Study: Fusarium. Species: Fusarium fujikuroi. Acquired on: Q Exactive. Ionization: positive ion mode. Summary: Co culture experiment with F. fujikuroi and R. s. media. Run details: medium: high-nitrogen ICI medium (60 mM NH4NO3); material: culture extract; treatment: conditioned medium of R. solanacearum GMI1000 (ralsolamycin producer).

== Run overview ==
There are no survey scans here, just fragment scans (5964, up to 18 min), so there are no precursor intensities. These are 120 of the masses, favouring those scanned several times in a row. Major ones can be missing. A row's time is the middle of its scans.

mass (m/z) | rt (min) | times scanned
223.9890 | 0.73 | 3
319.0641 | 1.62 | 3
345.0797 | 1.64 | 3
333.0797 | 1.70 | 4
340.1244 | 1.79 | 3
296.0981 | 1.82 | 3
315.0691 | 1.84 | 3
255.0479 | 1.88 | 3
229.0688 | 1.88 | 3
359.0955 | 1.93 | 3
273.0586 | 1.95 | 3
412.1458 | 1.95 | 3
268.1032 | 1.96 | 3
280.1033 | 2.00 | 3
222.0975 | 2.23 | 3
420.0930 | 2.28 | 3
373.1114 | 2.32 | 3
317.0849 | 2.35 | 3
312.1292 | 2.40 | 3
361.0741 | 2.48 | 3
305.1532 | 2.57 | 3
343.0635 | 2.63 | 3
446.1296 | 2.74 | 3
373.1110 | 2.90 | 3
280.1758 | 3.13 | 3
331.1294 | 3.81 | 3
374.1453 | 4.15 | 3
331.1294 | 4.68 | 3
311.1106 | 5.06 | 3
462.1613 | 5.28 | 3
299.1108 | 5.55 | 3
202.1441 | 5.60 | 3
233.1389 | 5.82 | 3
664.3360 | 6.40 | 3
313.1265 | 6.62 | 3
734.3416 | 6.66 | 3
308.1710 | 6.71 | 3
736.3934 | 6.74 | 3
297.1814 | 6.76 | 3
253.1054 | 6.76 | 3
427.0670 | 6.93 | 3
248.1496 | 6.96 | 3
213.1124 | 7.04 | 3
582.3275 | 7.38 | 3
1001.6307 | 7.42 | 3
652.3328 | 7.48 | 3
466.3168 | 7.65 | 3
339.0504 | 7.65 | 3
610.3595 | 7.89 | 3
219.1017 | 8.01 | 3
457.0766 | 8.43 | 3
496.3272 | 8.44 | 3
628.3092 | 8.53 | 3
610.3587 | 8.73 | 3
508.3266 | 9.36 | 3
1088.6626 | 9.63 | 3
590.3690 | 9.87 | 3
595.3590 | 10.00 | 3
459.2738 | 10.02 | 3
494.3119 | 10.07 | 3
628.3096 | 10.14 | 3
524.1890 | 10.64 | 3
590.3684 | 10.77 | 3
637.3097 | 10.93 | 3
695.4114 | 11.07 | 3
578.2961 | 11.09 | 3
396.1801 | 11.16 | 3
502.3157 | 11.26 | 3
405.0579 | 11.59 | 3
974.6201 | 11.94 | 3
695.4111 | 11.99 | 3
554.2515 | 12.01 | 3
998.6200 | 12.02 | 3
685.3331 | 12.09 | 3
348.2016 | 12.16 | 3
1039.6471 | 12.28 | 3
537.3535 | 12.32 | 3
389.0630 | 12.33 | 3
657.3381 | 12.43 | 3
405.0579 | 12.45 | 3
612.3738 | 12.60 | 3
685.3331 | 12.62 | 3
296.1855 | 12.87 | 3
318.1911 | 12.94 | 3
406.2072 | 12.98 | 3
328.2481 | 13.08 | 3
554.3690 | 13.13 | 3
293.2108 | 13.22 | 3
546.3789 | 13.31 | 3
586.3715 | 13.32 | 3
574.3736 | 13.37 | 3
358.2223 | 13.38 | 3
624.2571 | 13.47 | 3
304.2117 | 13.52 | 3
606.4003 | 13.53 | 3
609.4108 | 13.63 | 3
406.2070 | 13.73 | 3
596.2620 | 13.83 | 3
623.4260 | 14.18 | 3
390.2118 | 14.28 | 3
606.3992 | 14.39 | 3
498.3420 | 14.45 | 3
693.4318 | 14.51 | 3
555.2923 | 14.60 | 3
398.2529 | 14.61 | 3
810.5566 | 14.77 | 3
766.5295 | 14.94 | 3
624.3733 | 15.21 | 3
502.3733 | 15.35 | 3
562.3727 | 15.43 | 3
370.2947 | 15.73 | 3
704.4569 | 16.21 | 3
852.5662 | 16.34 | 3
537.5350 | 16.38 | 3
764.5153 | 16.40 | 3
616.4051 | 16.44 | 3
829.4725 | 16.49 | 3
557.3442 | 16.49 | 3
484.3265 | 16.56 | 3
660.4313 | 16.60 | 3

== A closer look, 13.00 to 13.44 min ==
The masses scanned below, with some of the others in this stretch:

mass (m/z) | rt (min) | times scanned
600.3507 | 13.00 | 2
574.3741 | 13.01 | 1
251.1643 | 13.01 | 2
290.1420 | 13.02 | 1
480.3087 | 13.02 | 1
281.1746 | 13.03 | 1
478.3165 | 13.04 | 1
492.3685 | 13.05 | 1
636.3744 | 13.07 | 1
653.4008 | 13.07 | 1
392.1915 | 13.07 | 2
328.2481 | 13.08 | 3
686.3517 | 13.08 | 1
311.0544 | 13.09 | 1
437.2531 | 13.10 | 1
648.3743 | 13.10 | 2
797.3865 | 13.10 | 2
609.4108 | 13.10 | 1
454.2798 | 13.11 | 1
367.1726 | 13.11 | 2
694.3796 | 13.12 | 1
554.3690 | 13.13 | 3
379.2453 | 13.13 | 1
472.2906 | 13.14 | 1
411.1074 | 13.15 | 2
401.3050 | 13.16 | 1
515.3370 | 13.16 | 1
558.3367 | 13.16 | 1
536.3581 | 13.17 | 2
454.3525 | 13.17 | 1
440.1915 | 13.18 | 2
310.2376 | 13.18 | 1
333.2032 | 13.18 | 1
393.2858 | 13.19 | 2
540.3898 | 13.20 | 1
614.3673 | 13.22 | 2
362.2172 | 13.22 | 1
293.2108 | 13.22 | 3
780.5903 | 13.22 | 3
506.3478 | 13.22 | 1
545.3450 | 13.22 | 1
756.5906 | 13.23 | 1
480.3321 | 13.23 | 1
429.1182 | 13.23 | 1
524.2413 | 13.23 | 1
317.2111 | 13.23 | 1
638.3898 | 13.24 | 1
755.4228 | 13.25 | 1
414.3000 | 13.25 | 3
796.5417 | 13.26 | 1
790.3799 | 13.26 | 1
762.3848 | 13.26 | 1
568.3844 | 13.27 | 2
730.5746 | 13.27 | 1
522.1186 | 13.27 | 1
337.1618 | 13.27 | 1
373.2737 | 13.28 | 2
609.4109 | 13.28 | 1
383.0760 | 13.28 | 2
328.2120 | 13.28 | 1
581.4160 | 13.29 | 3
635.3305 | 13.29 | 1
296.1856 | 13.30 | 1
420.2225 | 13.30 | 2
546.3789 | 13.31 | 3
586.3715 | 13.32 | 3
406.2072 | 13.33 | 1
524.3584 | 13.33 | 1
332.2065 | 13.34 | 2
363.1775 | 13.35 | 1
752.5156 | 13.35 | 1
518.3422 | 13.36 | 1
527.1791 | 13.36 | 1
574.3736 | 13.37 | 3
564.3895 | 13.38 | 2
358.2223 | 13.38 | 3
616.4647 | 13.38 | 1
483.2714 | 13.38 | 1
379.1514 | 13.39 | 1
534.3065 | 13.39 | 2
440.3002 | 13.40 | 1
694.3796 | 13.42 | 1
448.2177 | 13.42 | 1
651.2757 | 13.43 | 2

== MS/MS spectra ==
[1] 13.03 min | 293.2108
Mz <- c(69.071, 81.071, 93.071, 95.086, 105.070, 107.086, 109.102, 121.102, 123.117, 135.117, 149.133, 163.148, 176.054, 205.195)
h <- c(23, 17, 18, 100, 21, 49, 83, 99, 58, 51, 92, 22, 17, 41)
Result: Composition C18H29O3+; not identified further.
Assigned peaks: 205.195: C15H25+ (C3H4O3 lost); 163.148: C12H19+; 149.133: C11H17+; 135.117: C10H15+; 123.117: C9H15+; 121.102: C9H13+; 109.102: C8H13+; 107.086: C8H11+; 105.070: C8H9+; 95.086: C7H11+; 93.071: C7H9+; 81.071: C6H9+; 69.071: C5H9+

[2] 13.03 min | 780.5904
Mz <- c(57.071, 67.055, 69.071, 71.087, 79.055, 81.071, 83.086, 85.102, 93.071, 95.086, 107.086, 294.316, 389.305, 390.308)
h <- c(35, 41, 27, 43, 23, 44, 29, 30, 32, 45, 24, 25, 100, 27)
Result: Composition C45H83NO7P+; not identified further. Class: Glycerophospholipids.
Assigned peaks: 389.305: C25H41O3+; 294.316: C20H40N+; 107.086: C8H11+; 95.086: C7H11+; 93.071: C7H9+; 85.102: C6H13+; 83.086: C6H11+; 81.071: C6H9+; 79.055: C6H7+; 71.087: C5H11+; 69.071: C5H9+; 67.055: C5H7+; 57.071: C4H9+

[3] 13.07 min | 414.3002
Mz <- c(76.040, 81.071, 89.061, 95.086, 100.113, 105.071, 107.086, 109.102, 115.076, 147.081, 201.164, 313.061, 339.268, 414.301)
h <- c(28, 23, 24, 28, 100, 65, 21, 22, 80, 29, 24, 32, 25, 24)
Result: Composition C26H40NO3+; not identified further. Possibly formed in the source.
Assigned peaks: 414.301: C26H40NO3+ precursor; 339.268: C24H35O+ (C2H5NO2 lost); 201.164: C15H21+; 147.081: C10H11O+; 115.076: C6H11O2+; 109.102: C8H13+; 107.086: C8H11+; 105.071: C8H9+; 100.113: C6H14N+; 95.086: C7H11+; 81.071: C6H9+; 76.040: C2H6NO2+

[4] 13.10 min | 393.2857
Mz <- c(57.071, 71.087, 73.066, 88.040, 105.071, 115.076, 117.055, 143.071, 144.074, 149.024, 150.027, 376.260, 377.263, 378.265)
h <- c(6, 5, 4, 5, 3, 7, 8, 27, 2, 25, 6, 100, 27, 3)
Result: Tentative composition C21H37N4O3+.
Assigned peaks: 376.260: C21H34N3O3+ (NH3 lost); 149.024: C8H5O3+; 117.055: C5H9O3+; 115.076: C6H11O2+; 88.040: C3H6NO2+; 73.066: C4H9O+; 71.087: C5H11+
Candidates for C21H33N3O3 [M+NH4]+, with the chance of each: CC(C)(C)C(=O)Nc1cc(NC(=O)C(C)(C)C)cc(NC(=O)C(C)(C)C)c1 0.25; not listed 0.75

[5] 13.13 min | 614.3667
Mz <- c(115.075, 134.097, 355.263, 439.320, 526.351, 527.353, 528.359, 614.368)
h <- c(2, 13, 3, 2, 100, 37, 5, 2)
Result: Likely formula C33H53NO8 ([M+Na]+, ion C33H53NNaO8+). This ion alone may not settle the call.
Assigned peaks: 614.368: C33H53NNaO8+ precursor; 526.351: C30H49NNaO5+ (C3H4O3 lost); 134.097: C9H12N+

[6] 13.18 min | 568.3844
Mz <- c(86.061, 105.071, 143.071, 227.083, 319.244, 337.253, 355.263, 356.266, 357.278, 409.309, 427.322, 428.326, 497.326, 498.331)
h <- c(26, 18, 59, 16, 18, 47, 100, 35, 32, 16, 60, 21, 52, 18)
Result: Tentative composition C31H54NO8+.

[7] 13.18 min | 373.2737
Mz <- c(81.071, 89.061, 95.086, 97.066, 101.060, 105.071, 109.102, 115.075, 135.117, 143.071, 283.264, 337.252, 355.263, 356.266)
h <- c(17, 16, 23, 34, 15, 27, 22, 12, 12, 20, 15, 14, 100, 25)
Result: Composition C24H37O3+; not identified further.
Assigned peaks: 355.263: C24H35O2+ (H2O lost); 135.117: C10H15+; 115.075: C6H11O2+; 109.102: C8H13+; 105.071: C8H9+; 101.060: C5H9O2+; 97.066: C6H9O+; 95.086: C7H11+; 81.071: C6H9+

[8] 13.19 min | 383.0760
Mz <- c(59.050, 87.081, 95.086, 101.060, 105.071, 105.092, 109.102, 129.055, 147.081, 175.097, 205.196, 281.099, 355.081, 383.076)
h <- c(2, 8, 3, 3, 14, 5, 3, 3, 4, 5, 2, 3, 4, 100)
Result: Ranked ion formulas (unconfirmed): C20H15O8+, score 0.88; C12H19N2O10S+, score 0.08. Assuming C20H15O8+: assigned ions: 355.081 C19H15O7+, 105.071 C8H9+. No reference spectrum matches.

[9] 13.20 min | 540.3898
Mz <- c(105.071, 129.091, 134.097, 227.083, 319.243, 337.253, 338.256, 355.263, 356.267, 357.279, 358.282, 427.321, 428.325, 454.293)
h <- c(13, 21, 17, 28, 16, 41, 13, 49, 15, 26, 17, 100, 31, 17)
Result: Likely formula C30H50O7 ([M+NH4]+, ion C30H54NO7+).

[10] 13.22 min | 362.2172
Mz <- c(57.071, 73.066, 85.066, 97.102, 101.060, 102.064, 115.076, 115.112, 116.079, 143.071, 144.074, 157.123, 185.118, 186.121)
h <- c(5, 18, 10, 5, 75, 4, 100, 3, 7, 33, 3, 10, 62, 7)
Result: Likely formula C17H28O7 ([M+NH4]+, ion C17H32NO7+).
Assigned peaks: 185.118: C10H17O3+; 157.123: C9H17O2+; 115.076: C6H11O2+; 101.060: C5H9O2+; 97.102: C7H13+; 85.066: C5H9O+; 73.066: C4H9O+; 57.071: C4H9+

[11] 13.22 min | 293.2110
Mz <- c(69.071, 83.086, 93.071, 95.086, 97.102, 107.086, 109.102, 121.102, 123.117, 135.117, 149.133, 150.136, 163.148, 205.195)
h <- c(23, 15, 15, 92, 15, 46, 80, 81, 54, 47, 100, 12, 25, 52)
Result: Composition C18H29O3+; not identified further.
Assigned peaks: 205.195: C15H25+ (C3H4O3 lost); 163.148: C12H19+; 149.133: C11H17+; 135.117: C10H15+; 123.117: C9H15+; 121.102: C9H13+; 109.102: C8H13+; 107.086: C8H11+; 97.102: C7H13+; 95.086: C7H11+; 93.071: C7H9+; 83.086: C6H11+; 69.071: C5H9+

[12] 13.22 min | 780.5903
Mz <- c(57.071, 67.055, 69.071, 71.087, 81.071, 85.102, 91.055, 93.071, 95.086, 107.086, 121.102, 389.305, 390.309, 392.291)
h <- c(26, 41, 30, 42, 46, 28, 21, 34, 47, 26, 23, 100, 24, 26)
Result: Composition C45H83NO7P+; not identified further.
Assigned peaks: 389.305: C25H41O3+; 121.102: C9H13+; 107.086: C8H11+; 95.086: C7H11+; 93.071: C7H9+; 91.055: C7H7+; 85.102: C6H13+; 81.071: C6H9+; 71.087: C5H11+; 69.071: C5H9+; 67.055: C5H7+; 57.071: C4H9+

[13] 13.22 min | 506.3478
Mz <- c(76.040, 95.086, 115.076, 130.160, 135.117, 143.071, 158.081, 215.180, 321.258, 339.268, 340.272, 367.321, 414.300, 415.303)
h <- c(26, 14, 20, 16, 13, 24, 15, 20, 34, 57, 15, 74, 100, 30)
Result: Likely formula C29H47NO6 ([M+H]+, ion C29H48NO6+).
Assigned peaks: 414.300: C26H40NO3+ (C3H8O3 lost); 367.321: C23H43O3+; 339.268: C24H35O+; 215.180: C16H23+; 158.081: C7H12NO3+; 135.117: C10H15+; 130.160: C8H20N+; 115.076: C6H11O2+; 95.086: C7H11+; 76.040: C2H6NO2+
Candidates for C29H47NO6 [M+H]+, with the chance of each: CCC(=O)OC1CC2C(CCC3CC(O)CCC32C)C2CCC(C(C)CCC(=O)NCC(=O)O)C12C 0.08; CCC(=O)OC1CCC2(C)C(CCC3C2CC(O)C2(C)C(C(C)CCC(=O)NCC(=O)O)CCC32)C1 (in silico) 0.08; not listed 0.84

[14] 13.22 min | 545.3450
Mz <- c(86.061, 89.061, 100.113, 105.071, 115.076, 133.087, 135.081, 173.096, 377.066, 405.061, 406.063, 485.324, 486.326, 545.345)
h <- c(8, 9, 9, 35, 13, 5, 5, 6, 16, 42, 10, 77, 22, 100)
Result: Comes out with scan 9, and the two masses fit one molecule, C30H50O7, as [M+NH4]+ there and [M+Na]+ here. That would make the ion C30H50NaO7+.
Assigned peaks: 545.345: C30H50NaO7+ precursor; 485.324: C28H46NaO5+ (C2H4O2 lost); 173.096: C12H13O+; 135.081: C9H11O+; 115.076: C6H11O2+; 105.071: C8H9+

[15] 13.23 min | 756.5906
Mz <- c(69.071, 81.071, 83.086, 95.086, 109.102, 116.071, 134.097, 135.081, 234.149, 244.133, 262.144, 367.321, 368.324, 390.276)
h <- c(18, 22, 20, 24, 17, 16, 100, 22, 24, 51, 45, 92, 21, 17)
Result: Likely formula C43H82NO7P ([M+H]+, ion C43H83NO7P+).
Assigned peaks: 390.276: C24H38O4+•; 367.321: C23H43O3+; 262.144: C15H20NO3+; 244.133: C15H18NO2+; 234.149: C14H20NO2+; 135.081: C9H11O+; 134.097: C9H12N+; 116.071: C5H10NO2+; 109.102: C8H13+; 95.086: C7H11+; 83.086: C6H11+; 81.071: C6H9+; 69.071: C5H9+

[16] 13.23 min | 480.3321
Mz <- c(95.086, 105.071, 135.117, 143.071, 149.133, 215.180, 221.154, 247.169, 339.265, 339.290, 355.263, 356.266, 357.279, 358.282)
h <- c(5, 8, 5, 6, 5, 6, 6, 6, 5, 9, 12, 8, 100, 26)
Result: Tentative composition C27H46NO6+.
Assigned peaks: 357.279: C24H37O2+; 355.263: C24H35O2+; 339.290: C21H39O3+; 247.169: C16H23O2+; 221.154: C14H21O2+; 215.180: C16H23+; 149.133: C11H17+; 135.117: C10H15+; 105.071: C8H9+; 95.086: C7H11+

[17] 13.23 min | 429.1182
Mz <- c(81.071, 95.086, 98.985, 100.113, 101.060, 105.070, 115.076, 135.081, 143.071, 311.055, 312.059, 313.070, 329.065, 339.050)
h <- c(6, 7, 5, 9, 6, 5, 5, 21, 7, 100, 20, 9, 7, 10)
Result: Low-mass fragments fit 135.081 C9H11O+, 101.060 C5H9O2+, 100.113 C6H14N+, 95.086 C7H11+, 81.071 C6H9+. Formula: undetermined. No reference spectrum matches.

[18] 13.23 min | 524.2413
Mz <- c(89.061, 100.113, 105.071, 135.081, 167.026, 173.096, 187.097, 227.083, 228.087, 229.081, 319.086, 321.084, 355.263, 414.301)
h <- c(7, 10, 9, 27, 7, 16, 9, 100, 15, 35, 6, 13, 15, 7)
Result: Low-mass fragments fit 135.081 C9H11O+, 105.071 C8H9+, 100.113 C6H14N+, 89.061 C4H9O2+. Formula: undetermined. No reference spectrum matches.

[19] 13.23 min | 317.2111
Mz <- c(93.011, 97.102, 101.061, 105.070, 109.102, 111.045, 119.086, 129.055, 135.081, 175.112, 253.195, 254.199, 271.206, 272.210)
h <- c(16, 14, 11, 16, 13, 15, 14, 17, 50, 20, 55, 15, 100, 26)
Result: Composition C20H29O3+; not identified further.
Assigned peaks: 271.206: C19H27O+ (CH2O2 lost); 253.195: C19H25+ (CH2O2 + H2O lost); 175.112: C12H15O+; 135.081: C9H11O+; 129.055: C6H9O3+; 119.086: C9H11+; 111.045: C6H7O2+; 109.102: C8H13+; 105.070: C8H9+; 101.061: C5H9O2+; 97.102: C7H13+

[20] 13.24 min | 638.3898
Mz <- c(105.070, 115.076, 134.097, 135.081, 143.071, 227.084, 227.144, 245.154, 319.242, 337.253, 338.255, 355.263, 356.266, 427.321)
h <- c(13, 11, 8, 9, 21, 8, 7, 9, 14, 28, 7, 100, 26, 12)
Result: Low-mass fragments fit 135.081 C9H11O+, 134.097 C9H12N+, 115.076 C6H11O2+, 105.070 C8H9+. Formula: undetermined. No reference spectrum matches.

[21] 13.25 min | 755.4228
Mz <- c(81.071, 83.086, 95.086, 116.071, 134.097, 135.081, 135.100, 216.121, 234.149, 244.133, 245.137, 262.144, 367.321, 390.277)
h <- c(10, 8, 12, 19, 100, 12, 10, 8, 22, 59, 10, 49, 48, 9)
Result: Low-mass fragments fit 135.081 C9H11O+, 134.097 C9H12N+, 116.071 C5H10NO2+, 95.086 C7H11+, 83.086 C6H11+, 81.071 C6H9+. Formula: undetermined. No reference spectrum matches.

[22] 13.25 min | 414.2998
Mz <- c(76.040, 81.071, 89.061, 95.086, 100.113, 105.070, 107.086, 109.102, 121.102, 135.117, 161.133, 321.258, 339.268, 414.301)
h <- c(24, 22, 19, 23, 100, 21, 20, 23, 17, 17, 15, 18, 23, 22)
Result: Composition C26H40NO3+; not identified further.
Assigned peaks: 414.301: C26H40NO3+ precursor; 339.268: C24H35O+ (C2H5NO2 lost); 321.258: C24H33+ (C2H7NO3 lost); 161.133: C12H17+; 135.117: C10H15+; 121.102: C9H13+; 109.102: C8H13+; 107.086: C8H11+; 105.070: C8H9+; 100.113: C6H14N+; 95.086: C7H11+; 81.071: C6H9+; 76.040: C2H6NO2+

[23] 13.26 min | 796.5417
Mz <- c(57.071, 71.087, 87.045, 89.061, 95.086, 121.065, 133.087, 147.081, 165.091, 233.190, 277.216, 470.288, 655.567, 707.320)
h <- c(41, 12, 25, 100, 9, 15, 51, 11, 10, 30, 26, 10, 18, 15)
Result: [M+NH4]+ of C40H74O14; a weak lead is CCCCCCCCc1ccc(OCCOCCOCCOCCOCCOCCOCCOCCOCCOCCOCCOCCOCCO)cc1 or something close to it.
Assigned peaks: 277.216: C18H29O2+; 233.190: C16H25O+; 165.091: C10H13O2+; 147.081: C10H11O+; 133.087: C6H13O3+; 121.065: C8H9O+; 95.086: C7H11+; 89.061: C4H9O2+; 87.045: C4H7O2+; 71.087: C5H11+; 57.071: C4H9+
Candidates for C40H74O14 [M+NH4]+, with the chance of each: CCCCCCCCc1ccc(OCCOCCOCCOCCOCCOCCOCCOCCOCCOCCOCCOCCOCCO)cc1 0.14; Triton X-100.13, CC(C)(C)CC(C)(C)c1ccc(OCCOCCOCCOCCOCCOCCOCCOCCOCCOCCOCCOCCOCCO)cc1 0.09; not listed 0.77

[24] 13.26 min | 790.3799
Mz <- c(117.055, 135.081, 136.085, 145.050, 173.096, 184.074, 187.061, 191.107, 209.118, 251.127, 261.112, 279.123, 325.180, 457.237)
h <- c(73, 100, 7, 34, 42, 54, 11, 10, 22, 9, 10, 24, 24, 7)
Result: Low-mass fragments fit 135.081 C9H11O+, 117.055 C5H9O3+. Formula: undetermined. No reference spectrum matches.

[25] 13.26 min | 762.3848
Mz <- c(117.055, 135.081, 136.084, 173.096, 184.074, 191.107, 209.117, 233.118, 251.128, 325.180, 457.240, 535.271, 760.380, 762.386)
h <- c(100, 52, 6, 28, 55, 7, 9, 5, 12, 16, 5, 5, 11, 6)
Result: Low-mass fragments fit 135.081 C9H11O+, 117.055 C5H9O3+. Formula: undetermined. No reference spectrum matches.

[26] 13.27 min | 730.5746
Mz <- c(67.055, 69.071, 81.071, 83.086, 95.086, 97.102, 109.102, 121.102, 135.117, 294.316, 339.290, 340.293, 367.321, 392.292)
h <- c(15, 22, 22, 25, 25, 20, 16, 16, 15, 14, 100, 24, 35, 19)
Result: Composition C41H81NO7P+; not identified further.
Assigned peaks: 392.292: C20H43NO4P+; 367.321: C23H43O3+; 339.290: C21H39O3+; 294.316: C20H40N+; 135.117: C10H15+; 121.102: C9H13+; 109.102: C8H13+; 97.102: C7H13+; 95.086: C7H11+; 83.086: C6H11+; 81.071: C6H9+; 69.071: C5H9+; 67.055: C5H7+

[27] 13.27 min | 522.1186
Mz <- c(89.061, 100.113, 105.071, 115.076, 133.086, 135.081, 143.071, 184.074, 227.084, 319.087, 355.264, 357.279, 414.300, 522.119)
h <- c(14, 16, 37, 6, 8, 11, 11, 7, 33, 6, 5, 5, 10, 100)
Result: Low-mass fragments fit 135.081 C9H11O+, 133.086 C6H13O3+, 115.076 C6H11O2+, 105.071 C8H9+, 100.113 C6H14N+, 89.061 C4H9O2+. Formula: undetermined. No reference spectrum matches.

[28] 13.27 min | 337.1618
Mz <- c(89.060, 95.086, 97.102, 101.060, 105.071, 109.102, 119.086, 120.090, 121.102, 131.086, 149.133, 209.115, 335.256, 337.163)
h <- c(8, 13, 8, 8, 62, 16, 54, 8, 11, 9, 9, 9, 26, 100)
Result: Likely formula C16H26O6 ([M+Na]+, ion C16H26NaO6+).
Assigned peaks: 337.163: C16H26NaO6+ precursor; 209.115: C10H18NaO3+; 149.133: C11H17+; 131.086: C10H11+; 121.102: C9H13+; 119.086: C9H11+; 109.102: C8H13+; 105.071: C8H9+; 101.060: C5H9O2+; 97.102: C7H13+; 95.086: C7H11+; 89.060: C4H9O2+

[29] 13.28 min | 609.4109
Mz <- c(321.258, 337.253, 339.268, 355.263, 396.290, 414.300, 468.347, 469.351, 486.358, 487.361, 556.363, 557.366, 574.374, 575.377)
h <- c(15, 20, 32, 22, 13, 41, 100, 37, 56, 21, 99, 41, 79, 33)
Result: Comes out with scan 5, and the two masses fit one molecule, C33H53NO8, as [M+Na]+ there and [M+NH4]+ here. That would make the ion C33H57N2O8+.
Assigned peaks: 574.374: C33H52NO7+ (H2O + NH3 lost); 556.363: C33H50NO6+ (2 H2O + NH3 lost); 486.358: C30H48NO4+; 468.347: C30H46NO3+; 414.300: C26H40NO3+; 396.290: C23H40O5+•; 355.263: C24H35O2+; 339.268: C24H35O+; 321.258: C24H33+
Candidates for C33H53NO8 [M+NH4]+, with the chance of each: CC(CCC(=O)NCC(=O)O)C1CCC2C3CCC4CC(OC(=O)CCCCCC(=O)O)CCC4(C)C3CC(O)C12C (in silico) 0.05; CC(CCC(=O)NCC(=O)O)C1CCC2C3C(O)CC4CC(OC(=O)CCCCCC(=O)O)CCC4(C)C3CCC12C (in silico) 0.05; not listed 0.90

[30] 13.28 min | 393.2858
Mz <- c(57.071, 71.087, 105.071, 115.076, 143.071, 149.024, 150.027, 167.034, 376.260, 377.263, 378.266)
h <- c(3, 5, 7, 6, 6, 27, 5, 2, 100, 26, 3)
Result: Tentative composition C21H37N4O3+.
Assigned peaks: 376.260: C21H34N3O3+ (NH3 lost); 149.024: C8H5O3+; 115.076: C6H11O2+; 105.071: C8H9+; 71.087: C5H11+
Candidates for C21H33N3O3 [M+NH4]+, with the chance of each: CC(C)(C)C(=O)Nc1cc(NC(=O)C(C)(C)C)cc(NC(=O)C(C)(C)C)c1 0.25; not listed 0.75

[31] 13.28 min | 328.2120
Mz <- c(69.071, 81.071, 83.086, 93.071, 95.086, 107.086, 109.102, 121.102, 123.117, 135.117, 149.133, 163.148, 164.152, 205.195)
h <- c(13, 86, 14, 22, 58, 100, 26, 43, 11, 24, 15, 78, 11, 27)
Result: Composition C17H30NO5+; not identified further.
Assigned peaks: 205.195: C15H25+; 163.148: C12H19+; 149.133: C11H17+; 135.117: C10H15+; 123.117: C9H15+; 121.102: C9H13+; 109.102: C8H13+; 107.086: C8H11+; 95.086: C7H11+; 93.071: C7H9+; 83.086: C6H11+; 81.071: C6H9+; 69.071: C5H9+

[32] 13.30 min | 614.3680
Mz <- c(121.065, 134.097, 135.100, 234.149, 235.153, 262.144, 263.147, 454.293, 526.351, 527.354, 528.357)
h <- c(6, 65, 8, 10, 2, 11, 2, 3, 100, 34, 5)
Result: Tentative composition C33H53NNaO8+. This ion alone may not settle the call.
Assigned peaks: 526.351: C30H49NNaO5+ (C3H4O3 lost); 262.144: C15H20NO3+; 234.149: C14H20NO2+; 134.097: C9H12N+; 121.065: C8H9O+

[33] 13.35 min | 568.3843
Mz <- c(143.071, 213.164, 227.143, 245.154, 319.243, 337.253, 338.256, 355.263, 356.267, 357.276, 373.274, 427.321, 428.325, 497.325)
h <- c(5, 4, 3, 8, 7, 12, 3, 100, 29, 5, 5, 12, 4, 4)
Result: Likely formula C31H50O8 ([M+NH4]+, ion C31H54NO8+). Much of the strong signal is not assigned to this ion.

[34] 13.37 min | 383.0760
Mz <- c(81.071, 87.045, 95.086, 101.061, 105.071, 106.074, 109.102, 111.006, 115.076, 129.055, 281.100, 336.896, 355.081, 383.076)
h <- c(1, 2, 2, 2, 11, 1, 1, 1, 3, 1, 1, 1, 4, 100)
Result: Low-mass fragments fit 129.055 C6H9O3+, 115.076 C6H11O2+, 109.102 C8H13+, 105.071 C8H9+, 101.061 C5H9O2+, 95.086 C7H11+, 87.045 C4H7O2+, 81.071 C6H9+. Ranked ion formulas (unconfirmed): C12H19N2O10S+, score 0.09. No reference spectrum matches.

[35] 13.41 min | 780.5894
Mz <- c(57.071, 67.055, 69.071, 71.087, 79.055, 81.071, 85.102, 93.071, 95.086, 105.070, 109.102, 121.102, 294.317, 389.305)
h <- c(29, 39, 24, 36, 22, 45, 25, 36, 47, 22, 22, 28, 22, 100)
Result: Composition C45H83NO7P+; not identified further.
Assigned peaks: 389.305: C25H41O3+; 294.317: C20H40N+; 121.102: C9H13+; 109.102: C8H13+; 105.070: C8H9+; 95.086: C7H11+; 93.071: C7H9+; 85.102: C6H13+; 81.071: C6H9+; 79.055: C6H7+; 71.087: C5H11+; 69.071: C5H9+; 67.055: C5H7+; 57.071: C4H9+

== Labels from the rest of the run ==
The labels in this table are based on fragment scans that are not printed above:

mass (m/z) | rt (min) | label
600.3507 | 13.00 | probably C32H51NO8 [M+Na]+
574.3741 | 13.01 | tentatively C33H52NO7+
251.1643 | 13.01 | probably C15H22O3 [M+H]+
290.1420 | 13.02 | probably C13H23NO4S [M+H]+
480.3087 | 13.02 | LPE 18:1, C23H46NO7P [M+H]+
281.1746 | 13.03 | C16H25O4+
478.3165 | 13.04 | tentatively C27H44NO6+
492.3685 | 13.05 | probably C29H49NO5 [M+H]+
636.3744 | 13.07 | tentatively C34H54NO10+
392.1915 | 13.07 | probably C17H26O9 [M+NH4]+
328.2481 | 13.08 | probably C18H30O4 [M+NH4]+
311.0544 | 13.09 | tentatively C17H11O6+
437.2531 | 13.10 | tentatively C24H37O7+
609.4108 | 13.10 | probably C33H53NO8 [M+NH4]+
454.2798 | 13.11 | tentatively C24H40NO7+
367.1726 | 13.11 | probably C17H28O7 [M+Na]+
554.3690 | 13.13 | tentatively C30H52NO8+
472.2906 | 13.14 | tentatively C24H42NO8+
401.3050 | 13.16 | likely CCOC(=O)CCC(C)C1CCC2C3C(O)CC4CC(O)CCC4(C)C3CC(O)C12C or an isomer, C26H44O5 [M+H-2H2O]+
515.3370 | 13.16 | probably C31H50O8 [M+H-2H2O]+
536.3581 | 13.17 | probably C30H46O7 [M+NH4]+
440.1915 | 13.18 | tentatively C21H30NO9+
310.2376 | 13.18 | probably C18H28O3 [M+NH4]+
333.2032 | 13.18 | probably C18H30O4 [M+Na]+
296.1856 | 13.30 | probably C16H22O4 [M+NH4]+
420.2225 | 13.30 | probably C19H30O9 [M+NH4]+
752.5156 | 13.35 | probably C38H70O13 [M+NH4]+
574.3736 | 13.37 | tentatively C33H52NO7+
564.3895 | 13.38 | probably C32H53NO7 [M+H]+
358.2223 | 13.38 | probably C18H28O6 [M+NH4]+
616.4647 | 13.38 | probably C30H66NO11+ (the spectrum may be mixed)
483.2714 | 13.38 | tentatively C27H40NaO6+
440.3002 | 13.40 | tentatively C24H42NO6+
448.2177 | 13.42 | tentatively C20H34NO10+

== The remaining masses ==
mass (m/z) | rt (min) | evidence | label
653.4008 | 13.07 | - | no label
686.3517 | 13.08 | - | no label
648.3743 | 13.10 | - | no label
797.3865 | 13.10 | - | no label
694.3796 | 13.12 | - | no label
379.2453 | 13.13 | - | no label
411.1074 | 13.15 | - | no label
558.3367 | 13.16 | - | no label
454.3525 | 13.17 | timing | probably [M+NH4]+ of the molecule that gives 401.3050 (C26H44O5)
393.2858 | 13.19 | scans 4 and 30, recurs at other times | tentatively C21H37N4O3+ (perhaps background, or a peak's tail)
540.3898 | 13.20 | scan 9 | probably C30H50O7 [M+NH4]+
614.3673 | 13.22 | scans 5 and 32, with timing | probably [M+Na]+ of the molecule that gives 609.4109 (C33H53NO8)
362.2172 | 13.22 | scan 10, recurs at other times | probably C17H28O7 [M+NH4]+ (perhaps background, or a peak's tail)
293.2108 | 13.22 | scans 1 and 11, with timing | probably [M+H]+ of the molecule that gives 310.2376 (C18H28O3)
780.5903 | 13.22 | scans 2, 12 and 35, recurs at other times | C45H83NO7P+ (perhaps background, or a peak's tail)
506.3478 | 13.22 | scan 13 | probably C29H47NO6 [M+H]+
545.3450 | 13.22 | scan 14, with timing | probably [M+Na]+ of the molecule that gives 540.3898 (C30H50O7)
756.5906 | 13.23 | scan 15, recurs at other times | probably C43H82NO7P [M+H]+ (perhaps background, or a peak's tail)
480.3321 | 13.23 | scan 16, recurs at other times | tentatively C27H46NO6+ (perhaps background, or a peak's tail)
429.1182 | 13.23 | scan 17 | no label
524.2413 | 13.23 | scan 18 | no label
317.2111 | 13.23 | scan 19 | C20H29O3+
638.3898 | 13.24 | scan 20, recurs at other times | no label (perhaps background, or a peak's tail)
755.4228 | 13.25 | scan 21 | no label
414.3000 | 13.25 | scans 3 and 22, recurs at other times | C26H40NO3+ (perhaps background, or a peak's tail)
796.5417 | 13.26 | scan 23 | tentatively CCCCCCCCc1ccc(OCCOCCOCCOCCOCCOCCOCCOCCOCCOCCOCCOCCOCCO)cc1 or an isomer, C40H74O14 [M+NH4]+, usually a lab contaminant
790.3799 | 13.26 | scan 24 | no label
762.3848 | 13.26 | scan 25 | no label
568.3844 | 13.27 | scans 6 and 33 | probably C31H50O8 [M+NH4]+ (the spectrum may be mixed)
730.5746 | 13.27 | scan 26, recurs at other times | C41H81NO7P+ (perhaps background, or a peak's tail)
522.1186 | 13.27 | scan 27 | no label
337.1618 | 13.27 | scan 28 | probably C16H26O6 [M+Na]+
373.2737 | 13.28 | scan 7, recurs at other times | C24H37O3+ (perhaps background, or a peak's tail)
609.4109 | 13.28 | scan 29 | probably C33H53NO8 [M+NH4]+
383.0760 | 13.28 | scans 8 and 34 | no label
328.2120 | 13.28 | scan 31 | C17H30NO5+
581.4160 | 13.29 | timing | probably [M+NH4]+ of the molecule that gives 564.3895 (C32H53NO7)
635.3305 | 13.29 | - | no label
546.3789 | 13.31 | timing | probably [M+H-H2O]+ of the molecule that gives 564.3895 (C32H53NO7)
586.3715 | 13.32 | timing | probably [M+Na]+ of the molecule that gives 564.3895 (C32H53NO7)
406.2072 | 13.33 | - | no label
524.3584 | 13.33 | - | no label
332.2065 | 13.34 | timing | probably [M+NH4]+ of the molecule that gives 337.1618 (C16H26O6)
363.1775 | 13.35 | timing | probably [M+Na]+ of the molecule that gives 358.2223 (C18H28O6)
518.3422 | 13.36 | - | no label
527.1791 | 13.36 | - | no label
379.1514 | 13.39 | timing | probably [M+K]+ of the molecule that gives 358.2223 (C18H28O6)
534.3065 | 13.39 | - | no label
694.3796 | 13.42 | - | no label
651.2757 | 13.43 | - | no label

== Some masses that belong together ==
- At 13.16 min, 2 masses probably come from one molecule, likely CCOC(=O)CCC(C)C1CCC2C3C(O)CC4CC(O)CCC4(C)C3CC(O)C12C or an isomer (C26H44O5): 401.3050 [M+H-2H2O]+ and 454.3525 [M+NH4]+.
- At 13.18 min, 2 masses probably come from one molecule, C18H28O3: 310.2376 [M+NH4]+ and 293.2108 [M+H]+.
- At 13.20 min, 2 masses probably come from one molecule, C30H50O7: 540.3898 [M+NH4]+ and 545.3450 [M+Na]+.
- At 13.27 min, 2 masses probably come from one molecule, C16H26O6: 337.1618 [M+Na]+ and 332.2065 [M+NH4]+.
- At 13.28 min, 2 masses probably come from one molecule, C33H53NO8: 609.4109 [M+NH4]+ and 614.3673 [M+Na]+.
- At 13.38 min, 4 masses probably come from one molecule, C32H53NO7: 564.3895 [M+H]+, 586.3715 [M+Na]+, 581.4160 [M+NH4]+ and 546.3789 [M+H-H2O]+.
- At 13.38 min, 3 masses probably come from one molecule, C18H28O6: 358.2223 [M+NH4]+, 363.1775 [M+Na]+ and 379.1514 [M+K]+.